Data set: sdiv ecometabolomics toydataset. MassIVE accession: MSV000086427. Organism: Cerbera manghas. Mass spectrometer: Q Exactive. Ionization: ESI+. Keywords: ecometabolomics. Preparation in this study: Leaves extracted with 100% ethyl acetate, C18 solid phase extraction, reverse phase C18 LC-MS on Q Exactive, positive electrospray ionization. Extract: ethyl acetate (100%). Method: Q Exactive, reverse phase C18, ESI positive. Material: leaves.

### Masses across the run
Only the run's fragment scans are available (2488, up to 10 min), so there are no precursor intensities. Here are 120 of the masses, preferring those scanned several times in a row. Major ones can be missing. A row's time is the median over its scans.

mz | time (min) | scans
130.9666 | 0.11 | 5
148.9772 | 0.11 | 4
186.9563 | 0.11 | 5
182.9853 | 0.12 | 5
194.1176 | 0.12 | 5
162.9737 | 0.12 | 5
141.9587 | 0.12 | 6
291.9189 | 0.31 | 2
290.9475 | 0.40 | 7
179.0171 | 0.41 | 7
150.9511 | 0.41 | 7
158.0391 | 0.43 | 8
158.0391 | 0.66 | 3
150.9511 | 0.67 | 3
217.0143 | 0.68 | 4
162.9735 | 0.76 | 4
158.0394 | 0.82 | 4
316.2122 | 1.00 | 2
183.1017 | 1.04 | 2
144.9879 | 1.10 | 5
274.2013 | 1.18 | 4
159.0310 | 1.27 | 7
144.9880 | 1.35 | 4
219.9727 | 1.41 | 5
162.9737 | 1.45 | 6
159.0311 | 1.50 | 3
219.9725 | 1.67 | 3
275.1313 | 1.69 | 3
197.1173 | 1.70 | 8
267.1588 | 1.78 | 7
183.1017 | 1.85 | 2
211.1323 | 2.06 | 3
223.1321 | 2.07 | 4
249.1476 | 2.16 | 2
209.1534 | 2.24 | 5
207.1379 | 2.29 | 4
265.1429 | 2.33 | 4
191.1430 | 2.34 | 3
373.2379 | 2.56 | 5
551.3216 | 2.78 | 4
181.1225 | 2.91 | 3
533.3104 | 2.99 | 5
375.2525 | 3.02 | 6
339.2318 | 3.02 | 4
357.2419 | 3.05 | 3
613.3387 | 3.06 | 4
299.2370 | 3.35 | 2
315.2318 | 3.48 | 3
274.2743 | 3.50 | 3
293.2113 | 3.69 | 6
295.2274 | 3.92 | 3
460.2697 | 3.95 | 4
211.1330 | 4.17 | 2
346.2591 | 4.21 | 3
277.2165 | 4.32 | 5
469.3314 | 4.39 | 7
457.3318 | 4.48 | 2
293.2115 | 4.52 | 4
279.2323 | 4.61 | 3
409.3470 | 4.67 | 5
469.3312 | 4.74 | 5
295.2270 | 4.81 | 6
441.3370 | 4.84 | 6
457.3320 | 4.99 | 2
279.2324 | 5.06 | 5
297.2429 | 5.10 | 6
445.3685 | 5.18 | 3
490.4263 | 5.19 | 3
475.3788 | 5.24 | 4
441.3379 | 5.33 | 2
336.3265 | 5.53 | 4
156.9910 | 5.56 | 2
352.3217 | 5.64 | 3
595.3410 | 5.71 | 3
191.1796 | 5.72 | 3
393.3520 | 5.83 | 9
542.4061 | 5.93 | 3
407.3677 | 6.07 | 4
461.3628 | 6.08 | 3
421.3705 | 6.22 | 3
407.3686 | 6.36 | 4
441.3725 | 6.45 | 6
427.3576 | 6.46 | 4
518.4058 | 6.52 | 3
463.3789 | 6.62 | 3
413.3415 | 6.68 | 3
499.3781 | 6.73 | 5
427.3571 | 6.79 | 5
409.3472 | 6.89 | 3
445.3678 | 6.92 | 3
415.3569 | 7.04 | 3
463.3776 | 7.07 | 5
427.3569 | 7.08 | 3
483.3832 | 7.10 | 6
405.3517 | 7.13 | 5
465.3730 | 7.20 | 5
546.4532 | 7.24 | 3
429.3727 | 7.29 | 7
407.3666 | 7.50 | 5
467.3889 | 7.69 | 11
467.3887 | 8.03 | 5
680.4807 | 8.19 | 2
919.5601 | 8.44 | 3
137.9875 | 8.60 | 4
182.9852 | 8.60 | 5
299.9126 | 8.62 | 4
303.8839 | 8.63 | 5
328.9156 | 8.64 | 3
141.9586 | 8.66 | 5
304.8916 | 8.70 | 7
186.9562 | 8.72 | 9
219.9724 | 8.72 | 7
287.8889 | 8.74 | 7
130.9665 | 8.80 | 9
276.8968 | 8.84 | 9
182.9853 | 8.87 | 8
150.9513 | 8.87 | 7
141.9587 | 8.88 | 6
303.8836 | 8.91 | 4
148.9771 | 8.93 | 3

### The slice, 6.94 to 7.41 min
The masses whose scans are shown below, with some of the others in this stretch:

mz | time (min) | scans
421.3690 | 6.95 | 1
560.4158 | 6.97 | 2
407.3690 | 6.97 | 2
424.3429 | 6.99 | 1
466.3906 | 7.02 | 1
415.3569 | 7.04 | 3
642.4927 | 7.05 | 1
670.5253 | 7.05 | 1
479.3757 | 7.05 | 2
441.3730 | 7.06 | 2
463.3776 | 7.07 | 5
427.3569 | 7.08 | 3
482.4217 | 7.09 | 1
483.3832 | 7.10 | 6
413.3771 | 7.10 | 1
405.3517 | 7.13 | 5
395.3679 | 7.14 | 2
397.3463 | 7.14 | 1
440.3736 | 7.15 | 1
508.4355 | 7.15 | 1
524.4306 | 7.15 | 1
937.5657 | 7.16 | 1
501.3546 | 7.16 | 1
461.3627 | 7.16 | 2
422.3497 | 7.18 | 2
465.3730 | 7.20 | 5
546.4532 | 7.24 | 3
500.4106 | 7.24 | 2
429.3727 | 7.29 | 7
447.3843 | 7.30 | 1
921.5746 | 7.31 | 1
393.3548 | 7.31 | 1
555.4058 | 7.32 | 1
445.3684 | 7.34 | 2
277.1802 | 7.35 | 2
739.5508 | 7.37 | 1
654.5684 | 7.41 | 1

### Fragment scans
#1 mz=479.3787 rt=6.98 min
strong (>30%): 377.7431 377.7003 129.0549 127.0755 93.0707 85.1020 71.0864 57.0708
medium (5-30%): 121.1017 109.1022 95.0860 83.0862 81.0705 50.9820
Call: Fragments with one fitting formula: 109.1022 C8H13+, 95.0860 C7H11+, 93.0707 C7H9+, 85.1020 C6H13+, 83.0862 C6H11+, 81.0705 C6H9+, 71.0864 C5H11+, 57.0708 C4H9+. Formula: undetermined. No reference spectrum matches.

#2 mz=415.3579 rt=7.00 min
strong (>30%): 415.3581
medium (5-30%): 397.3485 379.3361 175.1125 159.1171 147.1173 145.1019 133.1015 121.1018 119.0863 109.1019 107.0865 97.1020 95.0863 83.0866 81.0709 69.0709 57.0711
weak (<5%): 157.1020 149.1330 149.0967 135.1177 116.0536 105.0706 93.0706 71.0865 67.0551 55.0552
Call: Level 3: related to the [M+H-H2O]+ ion of cholestan-6-oxo-3,5-diol (LMST01010126), CC(C)CCCC(C)C1CCC2C3CC(=O)C4(O)CC(O)CCC4(C)C3CCC12C, with +CH2 (+14.0157 Da). That gives C28H47O2+. Probably one more CH2 (methylated form or homolog); the site is not known. The formula is firmer than the structure.
Peak assignments: m/z 415.3581 C28H47O2+ (precursor); m/z 397.3485 C28H45O+ (loss of H2O); m/z 379.3361 C28H43+ (loss of 2 H2O); m/z 175.1125 C12H15O+; m/z 159.1171 C12H15+; m/z 157.1020 C12H13+; m/z 149.1330 C11H17+; m/z 149.0967 C10H13O+; m/z 119.0863 C9H11+; m/z 109.1019 C8H13+; m/z 107.0865 C8H11+; m/z 105.0706 C8H9+; m/z 97.1020 C7H13+; m/z 95.0863 C7H11+; m/z 93.0706 C7H9+; m/z 83.0866 C6H11+; m/z 81.0709 C6H9+; m/z 71.0865 C5H11+; m/z 69.0709 C5H9+; m/z 67.0551 C5H7+; m/z 57.0711 C4H9+; m/z 55.0552 C4H7+

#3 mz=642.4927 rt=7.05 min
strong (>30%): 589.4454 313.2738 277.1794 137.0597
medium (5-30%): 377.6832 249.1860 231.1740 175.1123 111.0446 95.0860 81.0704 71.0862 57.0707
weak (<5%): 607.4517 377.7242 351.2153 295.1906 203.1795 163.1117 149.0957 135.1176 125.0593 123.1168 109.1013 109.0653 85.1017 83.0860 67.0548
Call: C36H68NO8+; most likely C36H64O8 as [M+NH4]+. No structure assigned. Confidence 0.91.
Peak assignments: m/z 589.4454 C36H61O6+ (loss of 2 H2O + NH3); m/z 313.2738 C19H37O3+; m/z 277.1794 C17H25O3+; m/z 249.1860 C16H25O2+; m/z 231.1740 C16H23O+; m/z 175.1123 C12H15O+; m/z 137.0597 C8H9O2+; m/z 123.1168 C9H15+; m/z 111.0446 C6H7O2+; m/z 109.1013 C8H13+; m/z 109.0653 C7H9O+; m/z 95.0860 C7H11+; m/z 85.1017 C6H13+; m/z 83.0860 C6H11+; m/z 81.0704 C6H9+; m/z 71.0862 C5H11+; m/z 57.0707 C4H9+

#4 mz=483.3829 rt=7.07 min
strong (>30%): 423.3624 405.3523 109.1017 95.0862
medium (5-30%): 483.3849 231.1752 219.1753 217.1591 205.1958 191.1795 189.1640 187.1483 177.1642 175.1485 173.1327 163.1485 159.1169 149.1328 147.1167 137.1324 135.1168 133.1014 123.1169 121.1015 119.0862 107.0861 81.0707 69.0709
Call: C32H51O3+; most likely C32H50O3 as [M+H]+. No structure assigned. Confidence 0.76.
Peak assignments: m/z 483.3849 C32H51O3+ (precursor); m/z 423.3624 C30H47O+ (loss of C2H4O2); m/z 405.3523 C30H45+ (loss of C2H6O3); m/z 231.1752 C16H23O+; m/z 219.1753 C15H23O+; m/z 217.1591 C15H21O+; m/z 205.1958 C15H25+; m/z 191.1795 C14H23+; m/z 189.1640 C14H21+; m/z 187.1483 C14H19+; m/z 177.1642 C13H21+; m/z 175.1485 C13H19+; m/z 173.1327 C13H17+; m/z 163.1485 C12H19+; m/z 159.1169 C12H15+; m/z 149.1328 C11H17+; m/z 137.1324 C10H17+; m/z 123.1169 C9H15+; m/z 119.0862 C9H11+; m/z 109.1017 C8H13+; m/z 107.0861 C8H11+; m/z 95.0862 C7H11+; m/z 81.0707 C6H9+; m/z 69.0709 C5H9+

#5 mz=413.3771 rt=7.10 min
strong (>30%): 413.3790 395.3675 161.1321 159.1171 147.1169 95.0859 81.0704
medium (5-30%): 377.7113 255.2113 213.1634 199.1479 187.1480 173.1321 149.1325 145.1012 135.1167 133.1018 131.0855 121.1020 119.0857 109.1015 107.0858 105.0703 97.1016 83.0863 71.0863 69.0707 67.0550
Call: The ion is C29H49O+. Confidence 1.00.
Peak assignments: m/z 413.3790 C29H49O+ (precursor); m/z 395.3675 C29H47+ (loss of H2O); m/z 255.2113 C19H27+; m/z 213.1634 C16H21+; m/z 199.1479 C15H19+; m/z 187.1480 C14H19+; m/z 173.1321 C13H17+; m/z 161.1321 C12H17+; m/z 159.1171 C12H15+; m/z 149.1325 C11H17+; m/z 131.0855 C10H11+; m/z 119.0857 C9H11+; m/z 109.1015 C8H13+; m/z 107.0858 C8H11+; m/z 105.0703 C8H9+; m/z 97.1016 C7H13+; m/z 95.0859 C7H11+; m/z 83.0863 C6H11+; m/z 81.0704 C6H9+; m/z 71.0863 C5H11+; m/z 69.0707 C5H9+; m/z 67.0550 C5H7+

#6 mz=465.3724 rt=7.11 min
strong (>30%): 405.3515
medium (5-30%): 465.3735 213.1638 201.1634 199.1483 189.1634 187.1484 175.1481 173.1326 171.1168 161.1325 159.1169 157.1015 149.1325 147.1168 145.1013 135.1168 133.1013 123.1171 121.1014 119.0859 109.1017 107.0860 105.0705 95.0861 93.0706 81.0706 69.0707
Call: The ion is C32H49O2+. Confidence 0.99.
Peak assignments: m/z 465.3735 C32H49O2+ (precursor); m/z 405.3515 C30H45+ (loss of C2H4O2); m/z 213.1638 C16H21+; m/z 201.1634 C15H21+; m/z 199.1483 C15H19+; m/z 189.1634 C14H21+; m/z 187.1484 C14H19+; m/z 175.1481 C13H19+; m/z 173.1326 C13H17+; m/z 171.1168 C13H15+; m/z 161.1325 C12H17+; m/z 159.1169 C12H15+; m/z 157.1015 C12H13+; m/z 149.1325 C11H17+; m/z 123.1171 C9H15+; m/z 119.0859 C9H11+; m/z 109.1017 C8H13+; m/z 107.0860 C8H11+; m/z 105.0705 C8H9+; m/z 95.0861 C7H11+; m/z 93.0706 C7H9+; m/z 81.0706 C6H9+; m/z 69.0707 C5H9+

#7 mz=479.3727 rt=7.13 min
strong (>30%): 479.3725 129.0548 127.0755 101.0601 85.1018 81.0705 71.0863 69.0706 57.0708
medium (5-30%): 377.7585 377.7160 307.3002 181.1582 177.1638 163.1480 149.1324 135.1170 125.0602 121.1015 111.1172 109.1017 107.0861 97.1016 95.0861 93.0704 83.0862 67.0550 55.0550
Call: Ion formula probably C29H51O5+. This ion alone may not settle the call. Confidence 0.70.
Peak assignments: m/z 479.3725 C29H51O5+ (precursor); m/z 307.3002 C21H39O+; m/z 181.1582 C12H21O+; m/z 177.1638 C13H21+; m/z 163.1480 C12H19+; m/z 149.1324 C11H17+; m/z 129.0548 C6H9O3+; m/z 127.0755 C7H11O2+; m/z 125.0602 C7H9O2+; m/z 111.1172 C8H15+; m/z 109.1017 C8H13+; m/z 107.0861 C8H11+; m/z 101.0601 C5H9O2+; m/z 97.1016 C7H13+; m/z 95.0861 C7H11+; m/z 93.0704 C7H9+; m/z 85.1018 C6H13+; m/z 83.0862 C6H11+; m/z 81.0705 C6H9+; m/z 71.0863 C5H11+; m/z 69.0706 C5H9+; m/z 67.0550 C5H7+; m/z 57.0708 C4H9+; m/z 55.0550 C4H7+

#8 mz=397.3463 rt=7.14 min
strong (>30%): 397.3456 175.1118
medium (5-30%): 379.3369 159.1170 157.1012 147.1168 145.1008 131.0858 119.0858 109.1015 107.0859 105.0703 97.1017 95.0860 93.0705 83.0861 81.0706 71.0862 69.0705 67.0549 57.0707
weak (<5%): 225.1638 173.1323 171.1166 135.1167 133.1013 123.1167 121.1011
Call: The ion is C28H45O+. Confidence 1.00. Likely class: Steroids and steroid derivatives.
Peak assignments: m/z 397.3456 C28H45O+ (precursor); m/z 379.3369 C28H43+ (loss of H2O); m/z 225.1638 C17H21+; m/z 175.1118 C12H15O+; m/z 173.1323 C13H17+; m/z 171.1166 C13H15+; m/z 159.1170 C12H15+; m/z 157.1012 C12H13+; m/z 131.0858 C10H11+; m/z 123.1167 C9H15+; m/z 119.0858 C9H11+; m/z 109.1015 C8H13+; m/z 107.0859 C8H11+; m/z 105.0703 C8H9+; m/z 97.1017 C7H13+; m/z 95.0860 C7H11+; m/z 93.0705 C7H9+; m/z 83.0861 C6H11+; m/z 81.0706 C6H9+; m/z 71.0862 C5H11+; m/z 69.0705 C5H9+; m/z 67.0549 C5H7+; m/z 57.0707 C4H9+

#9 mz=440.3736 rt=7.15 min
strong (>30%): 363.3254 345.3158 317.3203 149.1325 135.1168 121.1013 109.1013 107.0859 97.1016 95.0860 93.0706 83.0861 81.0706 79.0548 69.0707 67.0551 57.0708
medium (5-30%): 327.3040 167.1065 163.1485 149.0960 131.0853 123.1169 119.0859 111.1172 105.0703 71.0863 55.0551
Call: C26H50NO4+; most likely C26H46O4 as [M+NH4]+. No structure assigned. Confidence 0.99.
Ranked candidates for C26H46O4 [M+NH4]+: CCCCCCCCCCCCCCCCCC(CC1CC=CC(=O)O1)OC(C)=O (in silico): 10%; not listed: 90%
Peak assignments: m/z 363.3254 C24H43O2+ (loss of C2H7NO2); m/z 345.3158 C24H41O+; m/z 327.3040 C24H39+; m/z 317.3203 C23H41+; m/z 167.1065 C10H15O2+; m/z 163.1485 C12H19+; m/z 149.1325 C11H17+; m/z 149.0960 C10H13O+; m/z 131.0853 C10H11+; m/z 123.1169 C9H15+; m/z 119.0859 C9H11+; m/z 111.1172 C8H15+; m/z 109.1013 C8H13+; m/z 107.0859 C8H11+; m/z 105.0703 C8H9+; m/z 97.1016 C7H13+; m/z 95.0860 C7H11+; m/z 93.0706 C7H9+; m/z 83.0861 C6H11+; m/z 81.0706 C6H9+; m/z 79.0548 C6H7+; m/z 71.0863 C5H11+; m/z 69.0707 C5H9+; m/z 67.0551 C5H7+; m/z 57.0708 C4H9+; m/z 55.0551 C4H7+

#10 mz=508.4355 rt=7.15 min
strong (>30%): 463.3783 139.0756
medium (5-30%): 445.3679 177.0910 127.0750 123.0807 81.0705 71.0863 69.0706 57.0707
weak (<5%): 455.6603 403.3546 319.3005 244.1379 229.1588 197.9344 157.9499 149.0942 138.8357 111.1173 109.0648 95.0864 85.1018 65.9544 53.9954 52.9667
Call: The ion is C31H58NO4+. Confidence 0.98.
Peak assignments: m/z 463.3783 C29H51O4+ (loss of C2H7N); m/z 445.3679 C29H49O3+; m/z 319.3005 C22H39O+; m/z 177.0910 C11H13O2+; m/z 139.0756 C8H11O2+; m/z 127.0750 C7H11O2+; m/z 123.0807 C8H11O+; m/z 81.0705 C6H9+; m/z 71.0863 C5H11+; m/z 69.0706 C5H9+; m/z 57.0707 C4H9+

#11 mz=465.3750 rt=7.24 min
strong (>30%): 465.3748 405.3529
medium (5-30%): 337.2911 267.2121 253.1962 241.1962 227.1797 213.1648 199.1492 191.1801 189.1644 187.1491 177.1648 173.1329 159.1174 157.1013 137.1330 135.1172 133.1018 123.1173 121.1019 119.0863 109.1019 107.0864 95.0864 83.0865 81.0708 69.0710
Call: The ion is C32H49O2+. Confidence 0.99.
Peak assignments: m/z 465.3748 C32H49O2+ (precursor); m/z 405.3529 C30H45+ (loss of C2H4O2); m/z 337.2911 C25H37+; m/z 267.2121 C20H27+; m/z 253.1962 C19H25+; m/z 241.1962 C18H25+; m/z 227.1797 C17H23+; m/z 213.1648 C16H21+; m/z 199.1492 C15H19+; m/z 191.1801 C14H23+; m/z 189.1644 C14H21+; m/z 187.1491 C14H19+; m/z 177.1648 C13H21+; m/z 173.1329 C13H17+; m/z 159.1174 C12H15+; m/z 157.1013 C12H13+; m/z 137.1330 C10H17+; m/z 123.1173 C9H15+; m/z 119.0863 C9H11+; m/z 109.1019 C8H13+; m/z 107.0864 C8H11+; m/z 95.0864 C7H11+; m/z 83.0865 C6H11+; m/z 81.0708 C6H9+; m/z 69.0710 C5H9+

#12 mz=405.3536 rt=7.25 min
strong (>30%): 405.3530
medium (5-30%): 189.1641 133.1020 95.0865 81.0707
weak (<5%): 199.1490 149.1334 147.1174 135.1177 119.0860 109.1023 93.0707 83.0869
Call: The ion is C30H45+. Possibly formed in the source. Confidence 0.93.
Peak assignments: m/z 405.3530 C30H45+ (precursor); m/z 199.1490 C15H19+; m/z 189.1641 C14H21+; m/z 149.1334 C11H17+; m/z 119.0860 C9H11+; m/z 109.1023 C8H13+; m/z 95.0865 C7H11+; m/z 93.0707 C7H9+; m/z 83.0869 C6H11+; m/z 81.0707 C6H9+

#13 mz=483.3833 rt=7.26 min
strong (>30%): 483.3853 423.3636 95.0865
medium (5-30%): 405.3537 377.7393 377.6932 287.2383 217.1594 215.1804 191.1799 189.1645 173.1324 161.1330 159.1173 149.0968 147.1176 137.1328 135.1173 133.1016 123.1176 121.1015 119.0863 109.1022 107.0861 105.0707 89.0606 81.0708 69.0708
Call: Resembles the [M+H]+ spectrum of 11-oxo-alpha-amyrin (CC1CCC2(C)CCC3(C)C(=CC(=O)C4C5(C)CCC(O)C(C)(C)C5CCC43C)C2C1C, m/z 441.3727); the precursor differs by +C2H2O. So [M+H]+ of C32H50O3. The link is tentative.
Peak assignments: m/z 483.3853 C32H51O3+ (precursor); m/z 423.3636 C30H47O+ (loss of C2H4O2); m/z 287.2383 C20H31O+; m/z 217.1594 C15H21O+; m/z 215.1804 C16H23+; m/z 191.1799 C14H23+; m/z 189.1645 C14H21+; m/z 173.1324 C13H17+; m/z 161.1330 C12H17+; m/z 159.1173 C12H15+; m/z 149.0968 C10H13O+; m/z 137.1328 C10H17+; m/z 123.1176 C9H15+; m/z 119.0863 C9H11+; m/z 109.1022 C8H13+; m/z 107.0861 C8H11+; m/z 105.0707 C8H9+; m/z 95.0865 C7H11+; m/z 81.0708 C6H9+; m/z 69.0708 C5H9+

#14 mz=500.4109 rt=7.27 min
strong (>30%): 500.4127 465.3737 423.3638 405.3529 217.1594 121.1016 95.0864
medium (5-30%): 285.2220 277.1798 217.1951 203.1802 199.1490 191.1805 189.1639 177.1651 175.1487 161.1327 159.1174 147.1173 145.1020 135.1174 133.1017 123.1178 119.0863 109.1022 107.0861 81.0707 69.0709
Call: The ion is C32H54NO3+. Confidence 1.00.
Peak assignments: m/z 500.4127 C32H54NO3+ (precursor); m/z 465.3737 C32H49O2+ (loss of H2O + NH3); m/z 423.3638 C30H47O+ (loss of C2H7NO2); m/z 405.3529 C30H45+; m/z 285.2220 C20H29O+; m/z 277.1798 C17H25O3+; m/z 217.1951 C16H25+; m/z 217.1594 C15H21O+; m/z 203.1802 C15H23+; m/z 199.1490 C15H19+; m/z 191.1805 C14H23+; m/z 189.1639 C14H21+; m/z 177.1651 C13H21+; m/z 175.1487 C13H19+; m/z 161.1327 C12H17+; m/z 159.1174 C12H15+; m/z 123.1178 C9H15+; m/z 119.0863 C9H11+; m/z 109.1022 C8H13+; m/z 107.0861 C8H11+; m/z 95.0864 C7H11+; m/z 81.0707 C6H9+; m/z 69.0709 C5H9+

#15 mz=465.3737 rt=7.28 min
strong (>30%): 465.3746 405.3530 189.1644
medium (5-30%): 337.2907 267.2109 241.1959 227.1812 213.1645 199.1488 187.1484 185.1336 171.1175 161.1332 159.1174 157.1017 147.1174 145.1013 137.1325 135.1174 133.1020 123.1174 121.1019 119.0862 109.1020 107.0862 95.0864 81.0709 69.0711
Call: The ion is C32H49O2+. Confidence 0.99.
Peak assignments: m/z 465.3746 C32H49O2+ (precursor); m/z 405.3530 C30H45+ (loss of C2H4O2); m/z 337.2907 C25H37+; m/z 267.2109 C20H27+; m/z 241.1959 C18H25+; m/z 227.1812 C17H23+; m/z 213.1645 C16H21+; m/z 199.1488 C15H19+; m/z 189.1644 C14H21+; m/z 187.1484 C14H19+; m/z 185.1336 C14H17+; m/z 171.1175 C13H15+; m/z 161.1332 C12H17+; m/z 159.1174 C12H15+; m/z 157.1017 C12H13+; m/z 137.1325 C10H17+; m/z 123.1174 C9H15+; m/z 119.0862 C9H11+; m/z 109.1020 C8H13+; m/z 107.0862 C8H11+; m/z 95.0864 C7H11+; m/z 81.0709 C6H9+; m/z 69.0711 C5H9+

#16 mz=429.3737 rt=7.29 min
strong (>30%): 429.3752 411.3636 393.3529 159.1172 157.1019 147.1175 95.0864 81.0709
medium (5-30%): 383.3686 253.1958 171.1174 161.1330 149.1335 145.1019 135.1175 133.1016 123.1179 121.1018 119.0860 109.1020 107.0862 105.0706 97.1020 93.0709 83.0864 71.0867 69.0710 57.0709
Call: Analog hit: cholestan-6-oxo-3,5-diol (LMST01010126) | CC(C)CCCC(C)C1CCC2C3CC(=O)C4(O)CC(O)CCC4(C)C3CCC12C | [M+H-H2O]+ | delta +28.0313 | +C2H4. Ion formula C29H49O2+. The formula is firmer than the structure.
Peak assignments: m/z 429.3752 C29H49O2+ (precursor); m/z 411.3636 C29H47O+ (loss of H2O); m/z 393.3529 C29H45+ (loss of 2 H2O); m/z 171.1174 C13H15+; m/z 161.1330 C12H17+; m/z 159.1172 C12H15+; m/z 157.1019 C12H13+; m/z 149.1335 C11H17+; m/z 123.1179 C9H15+; m/z 119.0860 C9H11+; m/z 109.1020 C8H13+; m/z 107.0862 C8H11+; m/z 105.0706 C8H9+; m/z 97.1020 C7H13+; m/z 95.0864 C7H11+; m/z 93.0709 C7H9+; m/z 83.0864 C6H11+; m/z 81.0709 C6H9+; m/z 71.0867 C5H11+; m/z 69.0710 C5H9+; m/z 57.0709 C4H9+

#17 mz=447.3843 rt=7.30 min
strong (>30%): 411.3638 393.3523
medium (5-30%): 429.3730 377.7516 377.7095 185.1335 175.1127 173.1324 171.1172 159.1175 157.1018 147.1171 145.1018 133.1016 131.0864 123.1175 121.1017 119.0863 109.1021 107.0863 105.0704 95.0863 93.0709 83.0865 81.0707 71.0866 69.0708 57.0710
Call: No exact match. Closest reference: cholestan-6-oxo-3,5-diol (LMST01010126), CC(C)CCCC(C)C1CCC2C3CC(=O)C4(O)CC(O)CCC4(C)C3CCC12C ([M+H]+ 419.3520), shifted by +28.0313 (+C2H4). Formula C29H50O3, [M+H]+. The scaffold is a hypothesis.
Peak assignments: m/z 429.3730 C29H49O2+ (loss of H2O); m/z 411.3638 C29H47O+ (loss of 2 H2O); m/z 393.3523 C29H45+ (loss of 3 H2O); m/z 185.1335 C14H17+; m/z 175.1127 C12H15O+; m/z 173.1324 C13H17+; m/z 171.1172 C13H15+; m/z 159.1175 C12H15+; m/z 157.1018 C12H13+; m/z 131.0864 C10H11+; m/z 123.1175 C9H15+; m/z 119.0863 C9H11+; m/z 109.1021 C8H13+; m/z 107.0863 C8H11+; m/z 105.0704 C8H9+; m/z 95.0863 C7H11+; m/z 93.0709 C7H9+; m/z 83.0865 C6H11+; m/z 81.0707 C6H9+; m/z 71.0866 C5H11+; m/z 69.0708 C5H9+; m/z 57.0710 C4H9+

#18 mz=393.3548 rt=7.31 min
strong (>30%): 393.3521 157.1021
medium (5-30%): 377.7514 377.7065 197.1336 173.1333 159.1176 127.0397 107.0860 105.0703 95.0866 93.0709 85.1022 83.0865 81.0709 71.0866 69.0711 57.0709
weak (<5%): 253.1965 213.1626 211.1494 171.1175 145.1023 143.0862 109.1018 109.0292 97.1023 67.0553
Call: Fragments with one fitting formula: 173.1333 C13H17+, 171.1175 C13H15+, 159.1176 C12H15+, 157.1021 C12H13+, 143.0862 C11H11+, 127.0397 C6H7O3+, 109.1018 C8H13+, 109.0292 C6H5O2+, 107.0860 C8H11+, 105.0703 C8H9+, 97.1023 C7H13+, 95.0866 C7H11+, 93.0709 C7H9+, 85.1022 C6H13+, 83.0865 C6H11+, 81.0709 C6H9+, 71.0866 C5H11+, 69.0711 C5H9+, 67.0553 C5H7+, 57.0709 C4H9+. Formula: undetermined. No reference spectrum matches.

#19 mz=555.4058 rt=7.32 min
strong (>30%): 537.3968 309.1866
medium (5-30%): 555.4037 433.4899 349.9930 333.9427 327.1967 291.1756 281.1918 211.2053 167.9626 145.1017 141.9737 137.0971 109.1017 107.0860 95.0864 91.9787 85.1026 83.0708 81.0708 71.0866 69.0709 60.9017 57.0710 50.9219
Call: Ion formula probably C35H55O5+. Confidence 0.57.
Peak assignments: m/z 555.4037 C35H55O5+ (precursor); m/z 537.3968 C35H53O4+ (loss of H2O); m/z 327.1967 C21H27O3+; m/z 309.1866 C21H25O2+; m/z 291.1756 C21H23O+; m/z 281.1918 C20H25O+; m/z 211.2053 C14H27O+; m/z 137.0971 C9H13O+; m/z 109.1017 C8H13+; m/z 107.0860 C8H11+; m/z 95.0864 C7H11+; m/z 81.0708 C6H9+; m/z 71.0866 C5H11+; m/z 69.0709 C5H9+; m/z 57.0710 C4H9+

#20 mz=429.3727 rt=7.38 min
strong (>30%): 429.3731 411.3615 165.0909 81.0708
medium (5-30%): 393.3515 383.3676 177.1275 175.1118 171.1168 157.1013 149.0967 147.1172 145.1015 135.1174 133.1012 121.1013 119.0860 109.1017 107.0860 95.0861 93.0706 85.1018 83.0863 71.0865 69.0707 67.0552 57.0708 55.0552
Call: Comes out with scan 17, and together they fit one molecule, C29H50O3, as [M+H]+ there and [M+H-H2O]+ here. So this ion is probably C29H49O2+.
Ranked candidates for C29H48O2 [M+H]+: CCC(CCC(C)C1CCC2C3C(=O)C=C4CC(O)CCC4(C)C3CCC12C)C(C)C: 24%; CCC(CCC(C)C1CCC2C3C(C=O)=C4CC(O)CCC4(C)C3CCC12C)C(C)C: 14%; Stigmastane-3,6-dione, CCC(CCC(C)C1CCC2C3CC(=O)C4CC(=O)CCC4(C)C3CCC12C)C(C)C: 8%; CCC(CCC(C)C1CCC2C3CC(=O)C4(O)CC=CCC4(C)C3CCC12C)C(C)C: 6%; 1alpha-Hydroxyvitamin D5, C=C1C(=CC=C2CCCC3(C)C2CCC3C(C)CCC(CC)C(C)C)CC(O)CC1O: 5%; not listed: 43%
Peak assignments: m/z 429.3731 C29H49O2+ (precursor); m/z 411.3615 C29H47O+ (loss of H2O); m/z 393.3515 C29H45+ (loss of 2 H2O); m/z 383.3676 C28H47+ (loss of CH2O2); m/z 177.1275 C12H17O+; m/z 175.1118 C12H15O+; m/z 171.1168 C13H15+; m/z 165.0909 C10H13O2+; m/z 157.1013 C12H13+; m/z 149.0967 C10H13O+; m/z 119.0860 C9H11+; m/z 109.1017 C8H13+; m/z 107.0860 C8H11+; m/z 95.0861 C7H11+; m/z 93.0706 C7H9+; m/z 85.1018 C6H13+; m/z 83.0863 C6H11+; m/z 81.0708 C6H9+; m/z 71.0865 C5H11+; m/z 69.0707 C5H9+; m/z 67.0552 C5H7+; m/z 57.0708 C4H9+; m/z 55.0552 C4H7+

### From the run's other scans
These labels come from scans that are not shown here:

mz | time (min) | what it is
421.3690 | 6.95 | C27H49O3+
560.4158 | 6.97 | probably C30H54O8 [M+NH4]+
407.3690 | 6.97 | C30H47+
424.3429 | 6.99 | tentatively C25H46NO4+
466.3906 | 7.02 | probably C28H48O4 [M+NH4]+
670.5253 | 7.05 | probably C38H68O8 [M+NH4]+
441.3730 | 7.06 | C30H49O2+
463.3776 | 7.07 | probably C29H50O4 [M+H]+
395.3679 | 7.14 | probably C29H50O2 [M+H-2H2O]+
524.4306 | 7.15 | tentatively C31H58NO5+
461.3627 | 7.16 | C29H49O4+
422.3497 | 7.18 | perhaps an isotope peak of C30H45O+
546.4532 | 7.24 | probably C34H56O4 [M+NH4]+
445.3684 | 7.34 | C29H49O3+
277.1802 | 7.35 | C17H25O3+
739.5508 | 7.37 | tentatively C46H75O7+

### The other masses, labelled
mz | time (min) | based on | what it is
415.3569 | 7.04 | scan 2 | C28H47O2+
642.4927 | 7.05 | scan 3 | probably C36H64O8 [M+NH4]+
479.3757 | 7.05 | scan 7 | tentatively C29H51O5+
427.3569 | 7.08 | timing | probably [M+H-2H2O]+ of the molecule that gives 463.3776 (C29H50O4)
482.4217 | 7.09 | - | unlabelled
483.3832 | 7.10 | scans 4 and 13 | probably C32H50O3 [M+H]+
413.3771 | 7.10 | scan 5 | C29H49O+
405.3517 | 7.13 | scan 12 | probably C30H45+
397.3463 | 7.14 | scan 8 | C28H45O+
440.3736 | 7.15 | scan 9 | probably C26H46O4 [M+NH4]+
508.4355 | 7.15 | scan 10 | C31H58NO4+
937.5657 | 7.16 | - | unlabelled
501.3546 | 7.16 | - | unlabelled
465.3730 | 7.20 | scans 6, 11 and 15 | C32H49O2+
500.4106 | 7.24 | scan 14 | C32H54NO3+
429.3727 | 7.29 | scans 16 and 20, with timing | probably [M+H-H2O]+ of the molecule that gives 447.3843 (C29H50O3)
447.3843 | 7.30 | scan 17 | probably C29H50O3 [M+H]+
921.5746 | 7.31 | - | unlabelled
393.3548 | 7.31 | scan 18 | unlabelled
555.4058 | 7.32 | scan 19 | tentatively C35H55O5+
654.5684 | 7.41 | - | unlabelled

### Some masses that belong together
- At 7.07 min, 2 masses probably come from one molecule, C29H50O4: 463.3776 [M+H]+ and 427.3569 [M+H-2H2O]+.
- At 7.30 min, 2 masses probably come from one molecule, C29H50O3: 447.3843 [M+H]+ and 429.3727 [M+H-H2O]+.